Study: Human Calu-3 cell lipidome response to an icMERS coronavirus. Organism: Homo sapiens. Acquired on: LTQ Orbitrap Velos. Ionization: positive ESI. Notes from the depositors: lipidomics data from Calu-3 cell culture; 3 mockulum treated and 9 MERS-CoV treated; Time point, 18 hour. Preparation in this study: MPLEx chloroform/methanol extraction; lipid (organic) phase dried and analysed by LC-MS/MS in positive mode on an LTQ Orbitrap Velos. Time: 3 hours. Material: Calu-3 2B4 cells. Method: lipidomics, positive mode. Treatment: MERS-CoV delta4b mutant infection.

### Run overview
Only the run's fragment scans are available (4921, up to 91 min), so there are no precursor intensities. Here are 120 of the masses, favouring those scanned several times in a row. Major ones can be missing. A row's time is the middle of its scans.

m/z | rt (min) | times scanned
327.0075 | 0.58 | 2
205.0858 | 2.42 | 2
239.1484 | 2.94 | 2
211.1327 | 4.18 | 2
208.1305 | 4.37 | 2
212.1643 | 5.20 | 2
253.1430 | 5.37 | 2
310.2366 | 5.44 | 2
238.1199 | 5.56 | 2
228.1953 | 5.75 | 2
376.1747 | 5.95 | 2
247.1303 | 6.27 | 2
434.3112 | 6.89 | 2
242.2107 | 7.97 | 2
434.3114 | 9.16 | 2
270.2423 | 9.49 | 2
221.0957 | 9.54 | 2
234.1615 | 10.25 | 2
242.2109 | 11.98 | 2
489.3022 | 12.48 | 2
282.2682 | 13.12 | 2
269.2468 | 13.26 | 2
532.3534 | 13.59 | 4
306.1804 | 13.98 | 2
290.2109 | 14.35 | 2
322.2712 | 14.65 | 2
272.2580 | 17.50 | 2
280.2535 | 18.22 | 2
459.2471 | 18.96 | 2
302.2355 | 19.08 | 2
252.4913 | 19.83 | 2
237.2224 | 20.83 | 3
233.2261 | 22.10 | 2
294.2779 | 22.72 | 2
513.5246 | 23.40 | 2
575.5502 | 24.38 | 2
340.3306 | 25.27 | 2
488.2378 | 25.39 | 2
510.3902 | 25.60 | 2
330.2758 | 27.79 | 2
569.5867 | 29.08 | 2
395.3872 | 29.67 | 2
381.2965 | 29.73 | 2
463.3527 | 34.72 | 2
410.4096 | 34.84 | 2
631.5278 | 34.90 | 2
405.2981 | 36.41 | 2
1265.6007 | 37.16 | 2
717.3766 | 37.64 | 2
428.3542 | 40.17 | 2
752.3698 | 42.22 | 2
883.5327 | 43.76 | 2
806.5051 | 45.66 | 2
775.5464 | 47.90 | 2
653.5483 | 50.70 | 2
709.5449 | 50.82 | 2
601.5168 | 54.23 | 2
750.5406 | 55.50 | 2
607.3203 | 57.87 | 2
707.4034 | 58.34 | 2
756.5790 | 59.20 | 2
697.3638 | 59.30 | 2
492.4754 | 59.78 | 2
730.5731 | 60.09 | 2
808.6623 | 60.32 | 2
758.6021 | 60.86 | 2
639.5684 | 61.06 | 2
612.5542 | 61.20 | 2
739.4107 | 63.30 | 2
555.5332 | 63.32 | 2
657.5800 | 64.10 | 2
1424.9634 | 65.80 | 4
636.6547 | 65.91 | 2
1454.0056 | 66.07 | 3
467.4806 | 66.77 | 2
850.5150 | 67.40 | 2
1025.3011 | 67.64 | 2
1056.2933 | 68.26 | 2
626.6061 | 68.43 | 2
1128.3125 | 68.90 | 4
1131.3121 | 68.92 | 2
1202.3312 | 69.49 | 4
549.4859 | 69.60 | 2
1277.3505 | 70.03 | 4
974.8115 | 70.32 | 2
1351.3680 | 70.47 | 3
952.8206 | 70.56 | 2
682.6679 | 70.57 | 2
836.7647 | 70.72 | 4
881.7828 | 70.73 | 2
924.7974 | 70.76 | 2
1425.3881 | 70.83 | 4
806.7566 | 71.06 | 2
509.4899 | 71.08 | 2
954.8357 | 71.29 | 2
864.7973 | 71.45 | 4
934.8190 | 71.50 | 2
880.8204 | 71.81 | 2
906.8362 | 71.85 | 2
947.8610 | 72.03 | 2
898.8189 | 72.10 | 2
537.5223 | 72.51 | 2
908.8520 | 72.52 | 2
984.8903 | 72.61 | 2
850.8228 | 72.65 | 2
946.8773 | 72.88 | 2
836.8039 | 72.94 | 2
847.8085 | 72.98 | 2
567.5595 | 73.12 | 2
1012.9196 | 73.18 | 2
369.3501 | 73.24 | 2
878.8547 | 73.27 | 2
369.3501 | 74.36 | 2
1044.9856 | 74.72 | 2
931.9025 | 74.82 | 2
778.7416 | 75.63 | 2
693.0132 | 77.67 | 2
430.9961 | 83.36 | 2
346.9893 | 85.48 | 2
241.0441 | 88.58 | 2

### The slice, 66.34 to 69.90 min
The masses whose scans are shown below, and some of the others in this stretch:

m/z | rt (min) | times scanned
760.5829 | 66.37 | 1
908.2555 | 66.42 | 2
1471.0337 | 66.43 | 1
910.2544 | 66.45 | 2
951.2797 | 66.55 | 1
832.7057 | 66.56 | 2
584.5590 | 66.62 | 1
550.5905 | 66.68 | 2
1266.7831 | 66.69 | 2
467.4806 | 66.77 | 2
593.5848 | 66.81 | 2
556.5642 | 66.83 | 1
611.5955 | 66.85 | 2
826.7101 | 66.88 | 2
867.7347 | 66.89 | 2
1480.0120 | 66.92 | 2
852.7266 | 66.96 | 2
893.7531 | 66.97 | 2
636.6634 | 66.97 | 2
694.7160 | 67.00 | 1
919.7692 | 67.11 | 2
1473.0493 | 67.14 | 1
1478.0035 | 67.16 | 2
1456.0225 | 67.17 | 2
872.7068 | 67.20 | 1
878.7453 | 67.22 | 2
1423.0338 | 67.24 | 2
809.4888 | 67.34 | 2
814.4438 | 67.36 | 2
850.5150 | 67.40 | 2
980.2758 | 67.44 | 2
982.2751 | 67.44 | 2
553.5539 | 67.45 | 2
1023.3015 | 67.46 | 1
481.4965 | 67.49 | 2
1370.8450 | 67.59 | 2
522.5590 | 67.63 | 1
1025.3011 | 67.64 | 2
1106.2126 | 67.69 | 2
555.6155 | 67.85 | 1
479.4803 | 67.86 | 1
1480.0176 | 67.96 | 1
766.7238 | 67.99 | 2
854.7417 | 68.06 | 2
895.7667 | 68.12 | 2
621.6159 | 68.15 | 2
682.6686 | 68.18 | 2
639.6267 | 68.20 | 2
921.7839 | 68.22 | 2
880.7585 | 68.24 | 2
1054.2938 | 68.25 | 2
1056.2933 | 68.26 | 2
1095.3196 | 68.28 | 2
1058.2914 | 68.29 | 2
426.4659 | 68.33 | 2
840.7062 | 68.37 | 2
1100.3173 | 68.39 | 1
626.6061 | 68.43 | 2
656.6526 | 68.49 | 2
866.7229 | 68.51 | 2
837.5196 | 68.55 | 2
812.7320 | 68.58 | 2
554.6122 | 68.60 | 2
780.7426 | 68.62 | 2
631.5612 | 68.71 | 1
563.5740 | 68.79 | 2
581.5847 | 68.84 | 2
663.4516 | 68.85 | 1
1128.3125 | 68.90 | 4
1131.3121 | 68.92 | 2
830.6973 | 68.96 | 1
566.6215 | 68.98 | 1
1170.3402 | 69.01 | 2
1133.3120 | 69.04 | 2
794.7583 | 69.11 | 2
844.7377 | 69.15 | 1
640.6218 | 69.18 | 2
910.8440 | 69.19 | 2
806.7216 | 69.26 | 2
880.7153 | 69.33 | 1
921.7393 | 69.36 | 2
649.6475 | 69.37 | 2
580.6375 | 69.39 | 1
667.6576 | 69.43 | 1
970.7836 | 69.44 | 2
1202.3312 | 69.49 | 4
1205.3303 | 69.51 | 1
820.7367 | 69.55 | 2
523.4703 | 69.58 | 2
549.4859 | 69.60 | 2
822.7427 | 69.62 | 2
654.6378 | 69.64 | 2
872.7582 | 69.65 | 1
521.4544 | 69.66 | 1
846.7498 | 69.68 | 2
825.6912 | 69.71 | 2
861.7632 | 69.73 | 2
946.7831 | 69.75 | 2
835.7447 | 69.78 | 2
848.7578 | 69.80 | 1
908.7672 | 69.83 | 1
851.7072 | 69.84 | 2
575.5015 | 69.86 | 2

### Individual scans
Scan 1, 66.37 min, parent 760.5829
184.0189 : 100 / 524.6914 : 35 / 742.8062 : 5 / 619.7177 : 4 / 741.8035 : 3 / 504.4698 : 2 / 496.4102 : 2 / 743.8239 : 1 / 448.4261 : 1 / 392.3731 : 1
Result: Ion formula C42H83NO8P+; adduct and structure open. This scan alone may not settle the call. Some main peaks are unassigned, so the spectrum may be mixed.

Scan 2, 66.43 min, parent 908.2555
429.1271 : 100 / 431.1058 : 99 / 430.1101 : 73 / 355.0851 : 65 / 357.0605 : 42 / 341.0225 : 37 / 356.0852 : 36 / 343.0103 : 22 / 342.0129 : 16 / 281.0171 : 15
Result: Reads as siloxane background ion. This scan alone may not settle the call.

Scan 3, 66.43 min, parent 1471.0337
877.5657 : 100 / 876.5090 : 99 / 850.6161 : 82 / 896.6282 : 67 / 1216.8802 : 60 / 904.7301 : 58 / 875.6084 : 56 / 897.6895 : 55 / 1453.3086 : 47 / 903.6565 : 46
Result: Best ion formula, uncertain: C81H150NO17P2+. Some main peaks are unassigned, so the spectrum may be mixed.

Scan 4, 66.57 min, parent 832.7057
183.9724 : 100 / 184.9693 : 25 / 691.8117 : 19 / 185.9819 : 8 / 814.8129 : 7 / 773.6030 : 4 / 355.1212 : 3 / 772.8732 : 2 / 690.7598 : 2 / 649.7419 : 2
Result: Best ion formula, uncertain: C48H97NO7P+. What was isolated is the M+2 isotope of that ion.

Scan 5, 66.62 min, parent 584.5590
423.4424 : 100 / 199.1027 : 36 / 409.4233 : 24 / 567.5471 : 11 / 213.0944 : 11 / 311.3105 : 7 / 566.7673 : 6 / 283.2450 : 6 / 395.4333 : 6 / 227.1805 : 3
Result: Ion formula C36H74NO4+; adduct and structure open. This scan alone may not settle the call.

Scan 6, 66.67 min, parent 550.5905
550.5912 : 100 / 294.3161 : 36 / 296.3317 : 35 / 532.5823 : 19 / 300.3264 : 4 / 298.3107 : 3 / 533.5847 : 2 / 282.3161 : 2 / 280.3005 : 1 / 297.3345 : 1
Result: Ion formula C37H76NO+; adduct and structure open.
Peak formulas, by exact mass:
280.3005: C19H38N+
282.3161: C19H40N+
294.3161: C20H40N+
296.3317: C20H42N+
298.3107: C19H40NO+
300.3264: C19H42NO+
532.5823: C37H74N+ (H2O lost)
550.5912: C37H76NO+ (precursor)

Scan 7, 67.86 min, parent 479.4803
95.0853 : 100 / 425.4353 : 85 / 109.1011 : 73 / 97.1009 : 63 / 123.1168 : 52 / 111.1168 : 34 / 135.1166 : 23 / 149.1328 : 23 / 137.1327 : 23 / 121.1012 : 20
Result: Best ion formula, uncertain: C32H63O2+.
Peak formulas, by exact mass:
95.0853: C7H11+
97.1009: C7H13+
109.1011: C8H13+
111.1168: C8H15+
121.1012: C9H13+
123.1168: C9H15+
135.1166: C10H15+
137.1327: C10H17+
149.1328: C11H17+
425.4353: C28H57O2+ (C4H6 lost)

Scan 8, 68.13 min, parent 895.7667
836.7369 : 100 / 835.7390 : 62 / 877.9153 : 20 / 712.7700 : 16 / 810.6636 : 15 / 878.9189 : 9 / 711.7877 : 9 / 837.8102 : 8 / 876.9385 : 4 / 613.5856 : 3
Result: Best ion formula, uncertain: C53H103N2O8+. This ion alone may not settle the call.
Peak formulas, by exact mass:
712.7700: C50H98N+ (C3H5NO8 lost)
835.7390: C52H99O7+ (CH4N2O lost)
836.7369: C51H98NO7+ (C2H5NO lost)

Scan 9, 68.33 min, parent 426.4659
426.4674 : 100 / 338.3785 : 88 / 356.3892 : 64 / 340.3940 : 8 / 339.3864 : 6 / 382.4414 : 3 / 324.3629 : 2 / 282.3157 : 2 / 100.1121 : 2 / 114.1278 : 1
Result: Ion formula C28H60NO+; adduct and structure open. Class: Organonitrogen compounds.
Peak formulas, by exact mass:
338.3785: C23H48N+ (C5H12O lost)
340.3940: C23H50N+ (C5H10O lost)
356.3892: C23H50NO+ (C5H10 lost)
426.4674: C28H60NO+ (precursor)

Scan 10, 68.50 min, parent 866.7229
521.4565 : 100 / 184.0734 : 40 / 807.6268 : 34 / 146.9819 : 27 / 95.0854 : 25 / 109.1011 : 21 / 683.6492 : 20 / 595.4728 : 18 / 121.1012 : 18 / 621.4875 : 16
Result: [M+NH4]+ of TG 52:7, C55H92O6 (rule-based lipid annotation). Sum composition; the individual chains are not resolved.
Peak formulas, by exact mass:
95.0854: C7H11+
109.1011: C8H13+
121.1012: C9H13+
521.4565: C33H61O4+
595.4728: C39H63O4+
621.4875: C41H65O4+
683.6492: C50H83+ (C5H13NO6 lost)

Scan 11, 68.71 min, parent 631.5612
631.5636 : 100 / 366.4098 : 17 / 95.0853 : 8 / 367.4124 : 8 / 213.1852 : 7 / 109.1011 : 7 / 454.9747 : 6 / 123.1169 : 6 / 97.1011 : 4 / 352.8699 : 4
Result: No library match. Formula: undetermined. Fragments with one fitting formula: 123.1169 C9H15+, 109.1011 C8H13+, 97.1011 C7H13+, 95.0853 C7H11+.

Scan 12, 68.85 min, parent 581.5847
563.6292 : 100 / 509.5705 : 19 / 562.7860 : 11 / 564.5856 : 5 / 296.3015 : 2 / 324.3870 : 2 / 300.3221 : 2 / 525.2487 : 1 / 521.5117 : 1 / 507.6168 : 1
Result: Best ion formula, uncertain: C38H77O3+. This ion alone may not settle the call.

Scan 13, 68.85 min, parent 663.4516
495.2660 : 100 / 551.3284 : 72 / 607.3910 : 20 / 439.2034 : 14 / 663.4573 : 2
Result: Likely Tris(2,4-di-tert-butylphenyl)phosphate, CC(C)(C)c1ccc(OP(=O)(Oc2ccc(C(C)(C)C)cc2C(C)(C)C)Oc2ccc(C(C)(C)C)cc2C(C)(C)C)c(C(C)(C)C)c1 or a close isomer (C42H63O4P, [M+H]+). Class: Organic phosphoric acids and derivatives.
Chance of each structure for C42H63O4P [M+H]+:
Tris(2,4-di-tert-butylphenyl)phosphate, CC(C)(C)c1ccc(OP(=O)(Oc2ccc(C(C)(C)C)cc2C(C)(C)C)Oc2ccc(C(C)(C)C)cc2C(C)(C)C)c(C(C)(C)C)c1: 0.40
tris(3,5-ditert-butylphenyl) phosphate, CC(C)(C)c1cc(OP(=O)(Oc2cc(C(C)(C)C)cc(C(C)(C)C)c2)Oc2cc(C(C)(C)C)cc(C(C)(C)C)c2)cc(C(C)(C)C)c1: 0.04
other: 0.56
Peak formulas, by exact mass:
439.2034: C26H32O4P+
495.2660: C30H40O4P+ (C12H24 lost)
551.3284: C34H48O4P+ (C8H16 lost)
607.3910: C38H56O4P+ (C4H8 lost)
663.4573: C42H64O4P+ (precursor)

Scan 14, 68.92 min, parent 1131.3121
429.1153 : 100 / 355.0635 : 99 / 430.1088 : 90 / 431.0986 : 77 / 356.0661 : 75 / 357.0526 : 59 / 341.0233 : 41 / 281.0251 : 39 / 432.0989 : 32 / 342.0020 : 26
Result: Reads as siloxane background ion. This scan alone may not settle the call.

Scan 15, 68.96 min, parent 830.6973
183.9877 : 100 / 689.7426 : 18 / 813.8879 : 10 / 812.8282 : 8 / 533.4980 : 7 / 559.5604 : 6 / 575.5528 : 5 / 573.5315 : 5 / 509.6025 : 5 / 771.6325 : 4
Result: Best ion formula, uncertain: C48H97NO7P+.

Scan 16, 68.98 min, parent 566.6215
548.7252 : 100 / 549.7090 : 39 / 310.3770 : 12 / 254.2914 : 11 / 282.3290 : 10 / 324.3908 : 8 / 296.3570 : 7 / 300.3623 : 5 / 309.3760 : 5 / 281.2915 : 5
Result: Reads as inorganic or metal-containing ion.

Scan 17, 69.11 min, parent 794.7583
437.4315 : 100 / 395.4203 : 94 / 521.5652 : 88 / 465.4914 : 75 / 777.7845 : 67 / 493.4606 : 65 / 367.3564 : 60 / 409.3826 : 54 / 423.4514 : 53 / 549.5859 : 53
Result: Best ion formula, uncertain: C50H100NO5+.

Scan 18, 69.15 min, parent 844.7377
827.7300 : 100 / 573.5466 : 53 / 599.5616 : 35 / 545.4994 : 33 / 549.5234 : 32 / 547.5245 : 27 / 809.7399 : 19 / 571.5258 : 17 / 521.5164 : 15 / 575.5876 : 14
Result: Best ion formula, uncertain: C53H98NO6+. This scan alone may not settle the call.

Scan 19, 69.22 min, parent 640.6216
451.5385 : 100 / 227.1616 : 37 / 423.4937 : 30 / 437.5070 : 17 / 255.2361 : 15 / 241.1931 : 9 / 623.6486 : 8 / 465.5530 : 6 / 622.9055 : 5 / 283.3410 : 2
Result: Best ion formula, uncertain: C40H82NO4+. Some main peaks are unassigned, so the spectrum may be mixed.

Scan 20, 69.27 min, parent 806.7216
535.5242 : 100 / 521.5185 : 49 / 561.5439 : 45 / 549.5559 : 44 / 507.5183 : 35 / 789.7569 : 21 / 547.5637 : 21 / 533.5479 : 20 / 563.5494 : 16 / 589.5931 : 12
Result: Best ion formula, uncertain: C50H96NO6+. This scan alone may not settle the call.

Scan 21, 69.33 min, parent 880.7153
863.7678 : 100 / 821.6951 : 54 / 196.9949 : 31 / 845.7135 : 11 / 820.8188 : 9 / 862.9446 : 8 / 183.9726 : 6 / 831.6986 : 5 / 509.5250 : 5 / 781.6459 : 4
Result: Best ion formula, uncertain: C52H99NO7P+. This scan alone may not settle the call.

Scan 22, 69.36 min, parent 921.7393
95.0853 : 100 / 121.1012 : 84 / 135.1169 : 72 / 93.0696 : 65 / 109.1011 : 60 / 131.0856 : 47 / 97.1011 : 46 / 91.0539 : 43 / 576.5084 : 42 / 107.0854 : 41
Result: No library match. Formula: undetermined. Fragments with one fitting formula: 135.1169 C10H15+, 131.0856 C10H11+, 121.1012 C9H13+, 109.1011 C8H13+, 107.0854 C8H11+, 97.1011 C7H13+, 95.0853 C7H11+, 93.0696 C7H9+, 91.0539 C7H7+. Commonly read as 91.0539 (benzyl or tropylium), though other structures fit.

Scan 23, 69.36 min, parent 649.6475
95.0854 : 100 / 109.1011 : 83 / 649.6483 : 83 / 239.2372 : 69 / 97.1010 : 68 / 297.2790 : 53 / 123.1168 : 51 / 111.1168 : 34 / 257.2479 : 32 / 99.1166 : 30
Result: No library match. Ranked ion formulas (unconfirmed): C43H85O3+ 0.89. The first would be C43H84O3 as [M+H]+. If C43H85O3+: fragments: 297.2790 C19H37O2+, 257.2479 C16H33O2+, 239.2372 C16H31O+, 123.1168 C9H15+, 111.1168 C8H15+, 109.1011 C8H13+, 99.1166 C7H15+, 97.1010 C7H13+, 95.0854 C7H11+.

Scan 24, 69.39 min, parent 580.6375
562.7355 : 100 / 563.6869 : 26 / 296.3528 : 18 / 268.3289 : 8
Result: Reads as inorganic or metal-containing ion.

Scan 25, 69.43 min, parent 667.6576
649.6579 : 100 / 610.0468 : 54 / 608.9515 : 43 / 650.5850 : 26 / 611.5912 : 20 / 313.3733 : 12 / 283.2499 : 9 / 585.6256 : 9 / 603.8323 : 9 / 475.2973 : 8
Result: Best ion formula, uncertain: C43H87O4+. This scan alone may not settle the call. Some main peaks are unassigned, so the spectrum may be mixed.

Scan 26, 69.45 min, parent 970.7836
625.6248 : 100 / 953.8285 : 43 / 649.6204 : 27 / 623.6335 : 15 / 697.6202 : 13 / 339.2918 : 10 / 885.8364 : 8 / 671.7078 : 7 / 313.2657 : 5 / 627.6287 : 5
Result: Best ion formula, uncertain: C63H104NO6+.

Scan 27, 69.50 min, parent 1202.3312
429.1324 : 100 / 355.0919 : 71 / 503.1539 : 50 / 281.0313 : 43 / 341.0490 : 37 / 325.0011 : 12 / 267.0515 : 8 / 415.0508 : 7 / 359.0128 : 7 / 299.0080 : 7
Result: Reads as siloxane background ion. This scan alone may not settle the call.

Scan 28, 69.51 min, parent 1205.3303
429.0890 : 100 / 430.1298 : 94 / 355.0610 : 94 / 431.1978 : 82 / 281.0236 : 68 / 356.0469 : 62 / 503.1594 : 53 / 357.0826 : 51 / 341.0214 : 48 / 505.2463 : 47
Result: Reads as siloxane background ion. This scan alone may not settle the call.

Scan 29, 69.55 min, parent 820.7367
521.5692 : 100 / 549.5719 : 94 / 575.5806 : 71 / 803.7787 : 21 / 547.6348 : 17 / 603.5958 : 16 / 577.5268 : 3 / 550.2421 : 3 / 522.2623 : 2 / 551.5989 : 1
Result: Ion formula C51H98NO6+; adduct and structure open. This scan alone may not settle the call.

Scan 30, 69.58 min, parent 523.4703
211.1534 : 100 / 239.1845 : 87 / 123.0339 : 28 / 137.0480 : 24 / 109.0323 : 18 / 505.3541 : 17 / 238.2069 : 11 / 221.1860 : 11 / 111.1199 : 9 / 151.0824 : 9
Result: Ion formula C33H63O4+; adduct and structure open. This scan alone may not settle the call.

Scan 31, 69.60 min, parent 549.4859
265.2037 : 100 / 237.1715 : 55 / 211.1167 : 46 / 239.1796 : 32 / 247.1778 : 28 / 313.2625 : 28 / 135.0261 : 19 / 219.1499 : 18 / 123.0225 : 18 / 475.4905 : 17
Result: Ion formula C35H65O4+; adduct and structure open. This scan alone may not settle the call. Some main peaks are unassigned, so the spectrum may be mixed.

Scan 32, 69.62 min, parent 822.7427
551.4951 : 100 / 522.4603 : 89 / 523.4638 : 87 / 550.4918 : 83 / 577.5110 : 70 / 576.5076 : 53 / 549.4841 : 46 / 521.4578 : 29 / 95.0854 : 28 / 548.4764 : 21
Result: Best ion formula, uncertain: C51H98NO6+. What was isolated is the M+2 isotope of that ion.

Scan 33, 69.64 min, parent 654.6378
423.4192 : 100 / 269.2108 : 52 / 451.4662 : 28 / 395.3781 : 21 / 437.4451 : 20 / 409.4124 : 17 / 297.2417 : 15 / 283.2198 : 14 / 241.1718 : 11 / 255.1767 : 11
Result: Ion formula C41H84NO4+; adduct and structure open.
Peak formulas, by exact mass:
269.2108: C16H29O3+
297.2417: C18H33O3+
423.4192: C28H55O2+

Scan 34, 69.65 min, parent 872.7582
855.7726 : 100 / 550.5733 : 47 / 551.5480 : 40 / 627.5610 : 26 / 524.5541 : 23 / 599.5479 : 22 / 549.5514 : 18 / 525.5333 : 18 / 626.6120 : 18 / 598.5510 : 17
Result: Ion formula C55H100NO6+; adduct and structure open. What was isolated is the M+2 isotope of that ion.

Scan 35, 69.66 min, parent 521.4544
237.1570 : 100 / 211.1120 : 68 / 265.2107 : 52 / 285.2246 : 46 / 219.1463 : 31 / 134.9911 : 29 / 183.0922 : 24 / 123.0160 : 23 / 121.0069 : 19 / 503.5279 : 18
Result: Ion formula C33H61O4+; adduct and structure open. This scan alone may not settle the call. Some main peaks are unassigned, so the spectrum may be mixed.

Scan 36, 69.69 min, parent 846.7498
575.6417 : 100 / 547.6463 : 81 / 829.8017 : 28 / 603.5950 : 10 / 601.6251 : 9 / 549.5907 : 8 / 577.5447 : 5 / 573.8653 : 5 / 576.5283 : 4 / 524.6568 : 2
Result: Best ion formula, uncertain: C53H100NO6+. This scan alone may not settle the call.

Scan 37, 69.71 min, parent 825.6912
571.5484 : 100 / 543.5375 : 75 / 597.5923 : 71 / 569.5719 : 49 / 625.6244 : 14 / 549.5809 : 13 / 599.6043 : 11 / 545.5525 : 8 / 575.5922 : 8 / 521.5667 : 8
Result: Ion formula C51H94NaO6+; adduct and structure open. This scan alone may not settle the call.

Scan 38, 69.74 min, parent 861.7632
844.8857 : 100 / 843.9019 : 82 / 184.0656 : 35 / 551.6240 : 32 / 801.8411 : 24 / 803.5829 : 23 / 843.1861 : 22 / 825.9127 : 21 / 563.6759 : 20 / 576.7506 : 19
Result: Best ion formula, uncertain: C53H101N2O6+. This ion alone may not settle the call.

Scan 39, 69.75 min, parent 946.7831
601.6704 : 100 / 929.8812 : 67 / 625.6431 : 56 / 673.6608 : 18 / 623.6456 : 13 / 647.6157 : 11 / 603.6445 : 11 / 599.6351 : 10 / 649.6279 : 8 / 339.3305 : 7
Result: Best ion formula, uncertain: C61H104NO6+.

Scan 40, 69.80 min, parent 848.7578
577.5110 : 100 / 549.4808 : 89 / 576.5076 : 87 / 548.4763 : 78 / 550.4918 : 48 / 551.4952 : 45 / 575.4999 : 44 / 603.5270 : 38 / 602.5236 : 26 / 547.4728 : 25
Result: Best ion formula, uncertain: C53H100NO6+. What was isolated is the M+2 isotope of that ion.

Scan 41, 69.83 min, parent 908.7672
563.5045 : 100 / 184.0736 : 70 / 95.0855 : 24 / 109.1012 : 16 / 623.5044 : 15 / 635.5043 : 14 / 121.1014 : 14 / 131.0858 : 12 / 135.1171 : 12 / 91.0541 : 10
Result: Lipid: TG 55:7 (C58H98O6, [M+NH4]+).
Peak formulas, by exact mass:
91.0541: C7H7+
95.0855: C7H11+
109.1012: C8H13+
121.1014: C9H13+
131.0858: C10H11+
135.1171: C10H15+
563.5045: C36H67O4+
623.5044: C41H67O4+
635.5043: C42H67O4+

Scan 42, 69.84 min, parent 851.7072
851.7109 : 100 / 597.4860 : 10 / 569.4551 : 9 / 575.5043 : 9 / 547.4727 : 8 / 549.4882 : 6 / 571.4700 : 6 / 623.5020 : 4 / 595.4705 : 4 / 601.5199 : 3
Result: C53H96NaO6+; most likely C53H96O6 as [M+Na]+. No structure assigned. Class: Glycerolipids.
Peak formulas, by exact mass:
547.4727: C35H63O4+
571.4700: C35H64NaO4+
575.5043: C37H67O4+
595.4705: C37H64NaO4+
601.5199: C39H69O4+
623.5020: C39H68NaO4+
851.7109: C53H96NaO6+ (precursor)

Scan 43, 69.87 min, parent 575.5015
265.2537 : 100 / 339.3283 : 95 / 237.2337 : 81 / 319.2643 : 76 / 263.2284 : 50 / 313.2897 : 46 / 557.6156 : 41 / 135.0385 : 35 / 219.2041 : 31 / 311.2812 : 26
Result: Best ion formula, uncertain: C37H67O4+.

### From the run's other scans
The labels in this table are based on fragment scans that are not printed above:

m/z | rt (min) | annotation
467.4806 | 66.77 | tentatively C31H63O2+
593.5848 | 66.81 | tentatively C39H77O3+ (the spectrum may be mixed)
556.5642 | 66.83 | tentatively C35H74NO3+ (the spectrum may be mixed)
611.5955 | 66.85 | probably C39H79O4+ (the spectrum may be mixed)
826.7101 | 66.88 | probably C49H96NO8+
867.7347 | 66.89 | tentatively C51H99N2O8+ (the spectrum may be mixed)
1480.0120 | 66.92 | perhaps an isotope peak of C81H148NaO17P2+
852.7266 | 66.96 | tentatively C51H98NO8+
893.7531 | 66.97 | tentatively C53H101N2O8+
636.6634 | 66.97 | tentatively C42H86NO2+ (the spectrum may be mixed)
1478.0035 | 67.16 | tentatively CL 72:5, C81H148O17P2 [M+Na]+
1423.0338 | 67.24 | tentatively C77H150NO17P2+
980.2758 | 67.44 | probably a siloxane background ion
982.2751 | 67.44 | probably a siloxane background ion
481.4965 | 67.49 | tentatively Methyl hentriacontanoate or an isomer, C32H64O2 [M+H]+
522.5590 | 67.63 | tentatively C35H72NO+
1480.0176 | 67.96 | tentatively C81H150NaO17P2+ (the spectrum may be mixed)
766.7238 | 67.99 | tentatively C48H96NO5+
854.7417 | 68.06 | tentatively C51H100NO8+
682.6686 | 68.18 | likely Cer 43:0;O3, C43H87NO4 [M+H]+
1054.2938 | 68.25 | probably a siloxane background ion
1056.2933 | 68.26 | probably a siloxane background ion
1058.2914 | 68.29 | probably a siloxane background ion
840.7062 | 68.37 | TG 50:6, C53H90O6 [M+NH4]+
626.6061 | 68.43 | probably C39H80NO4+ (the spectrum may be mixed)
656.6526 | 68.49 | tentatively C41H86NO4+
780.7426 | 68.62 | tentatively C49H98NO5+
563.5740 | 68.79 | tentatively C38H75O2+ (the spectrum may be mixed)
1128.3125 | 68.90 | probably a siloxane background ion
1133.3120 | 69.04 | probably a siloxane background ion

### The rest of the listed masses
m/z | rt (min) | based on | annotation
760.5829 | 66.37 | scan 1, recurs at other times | probably C42H83NO8P+ (the spectrum may be mixed) (perhaps background, or a peak's tail)
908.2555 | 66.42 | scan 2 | probably a siloxane background ion
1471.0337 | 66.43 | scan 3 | tentatively C81H150NO17P2+ (the spectrum may be mixed)
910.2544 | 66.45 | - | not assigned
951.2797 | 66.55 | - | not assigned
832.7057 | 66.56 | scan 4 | perhaps an isotope peak of C48H97NO7P+
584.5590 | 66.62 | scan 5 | probably C36H74NO4+
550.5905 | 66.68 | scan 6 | C37H76NO+
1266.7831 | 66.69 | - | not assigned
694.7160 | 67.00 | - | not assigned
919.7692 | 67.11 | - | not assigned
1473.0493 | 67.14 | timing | probably [M+NH4]+ of the molecule that gives 1478.0035 (tentatively CL 72:5)
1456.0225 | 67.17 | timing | probably [M+H]+ of the molecule that gives 1478.0035 (tentatively CL 72:5)
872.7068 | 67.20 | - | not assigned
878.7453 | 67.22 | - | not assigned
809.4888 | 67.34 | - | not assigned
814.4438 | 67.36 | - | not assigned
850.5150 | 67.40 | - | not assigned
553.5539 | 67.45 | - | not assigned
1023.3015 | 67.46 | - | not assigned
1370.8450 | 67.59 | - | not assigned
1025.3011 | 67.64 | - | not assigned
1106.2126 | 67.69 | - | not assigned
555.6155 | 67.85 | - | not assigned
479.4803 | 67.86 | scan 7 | tentatively C32H63O2+
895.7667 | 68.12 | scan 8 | tentatively C53H103N2O8+
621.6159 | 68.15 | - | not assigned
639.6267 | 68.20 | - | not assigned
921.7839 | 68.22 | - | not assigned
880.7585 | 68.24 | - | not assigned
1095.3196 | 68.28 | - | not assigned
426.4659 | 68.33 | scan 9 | C28H60NO+
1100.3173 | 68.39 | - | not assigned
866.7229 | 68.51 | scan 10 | TG 52:7, C55H92O6 [M+NH4]+
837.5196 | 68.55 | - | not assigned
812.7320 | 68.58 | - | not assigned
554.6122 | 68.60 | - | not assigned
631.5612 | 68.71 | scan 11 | not assigned
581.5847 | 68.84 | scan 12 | tentatively C38H77O3+
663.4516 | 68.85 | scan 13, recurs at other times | likely Tris(2,4-di-tert-butylphenyl)phosphate or an isomer, C42H63O4P [M+H]+, usually a lab contaminant (perhaps background, or a peak's tail)
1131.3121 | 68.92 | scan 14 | probably a siloxane background ion
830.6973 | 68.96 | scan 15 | tentatively C48H97NO7P+
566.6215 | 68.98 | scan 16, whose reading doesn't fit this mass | not assigned
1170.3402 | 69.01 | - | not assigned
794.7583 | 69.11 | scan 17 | tentatively C50H100NO5+
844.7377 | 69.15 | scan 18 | tentatively C53H98NO6+
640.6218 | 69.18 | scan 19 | tentatively C40H82NO4+ (the spectrum may be mixed)
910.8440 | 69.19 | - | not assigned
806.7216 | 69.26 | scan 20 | tentatively C50H96NO6+
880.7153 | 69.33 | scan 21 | tentatively C52H99NO7P+
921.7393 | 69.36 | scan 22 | not assigned
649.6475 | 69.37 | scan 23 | not assigned
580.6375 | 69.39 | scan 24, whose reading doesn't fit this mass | not assigned
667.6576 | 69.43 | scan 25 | tentatively C43H87O4+ (the spectrum may be mixed)
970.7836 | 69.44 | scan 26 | tentatively C63H104NO6+
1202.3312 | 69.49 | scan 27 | probably a siloxane background ion
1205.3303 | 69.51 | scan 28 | probably a siloxane background ion
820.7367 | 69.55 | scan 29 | probably C51H98NO6+
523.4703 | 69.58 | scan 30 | probably C33H63O4+
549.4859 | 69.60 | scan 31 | probably C35H65O4+ (the spectrum may be mixed)
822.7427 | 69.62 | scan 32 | perhaps an isotope peak of C51H98NO6+
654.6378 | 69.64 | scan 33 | C41H84NO4+
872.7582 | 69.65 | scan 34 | perhaps an isotope peak of C55H100NO6+
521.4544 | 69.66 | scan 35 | probably C33H61O4+ (the spectrum may be mixed)
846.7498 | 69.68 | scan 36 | tentatively C53H100NO6+
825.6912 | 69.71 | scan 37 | probably C51H94NaO6+
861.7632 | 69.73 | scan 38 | tentatively C53H101N2O6+
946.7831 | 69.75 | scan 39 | tentatively C61H104NO6+
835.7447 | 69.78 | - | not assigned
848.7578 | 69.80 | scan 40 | perhaps an isotope peak of C53H100NO6+
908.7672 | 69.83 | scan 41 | TG 55:7, C58H98O6 [M+NH4]+
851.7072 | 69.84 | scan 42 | probably C53H96O6 [M+Na]+
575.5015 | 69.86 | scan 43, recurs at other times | tentatively C37H67O4+ (perhaps background, or a peak's tail)

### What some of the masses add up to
- At 67.16 min, 3 masses probably come from one molecule, tentatively CL 72:5 (C81H148O17P2): 1478.0035 [M+Na]+, 1456.0225 [M+H]+ and 1473.0493 [M+NH4]+.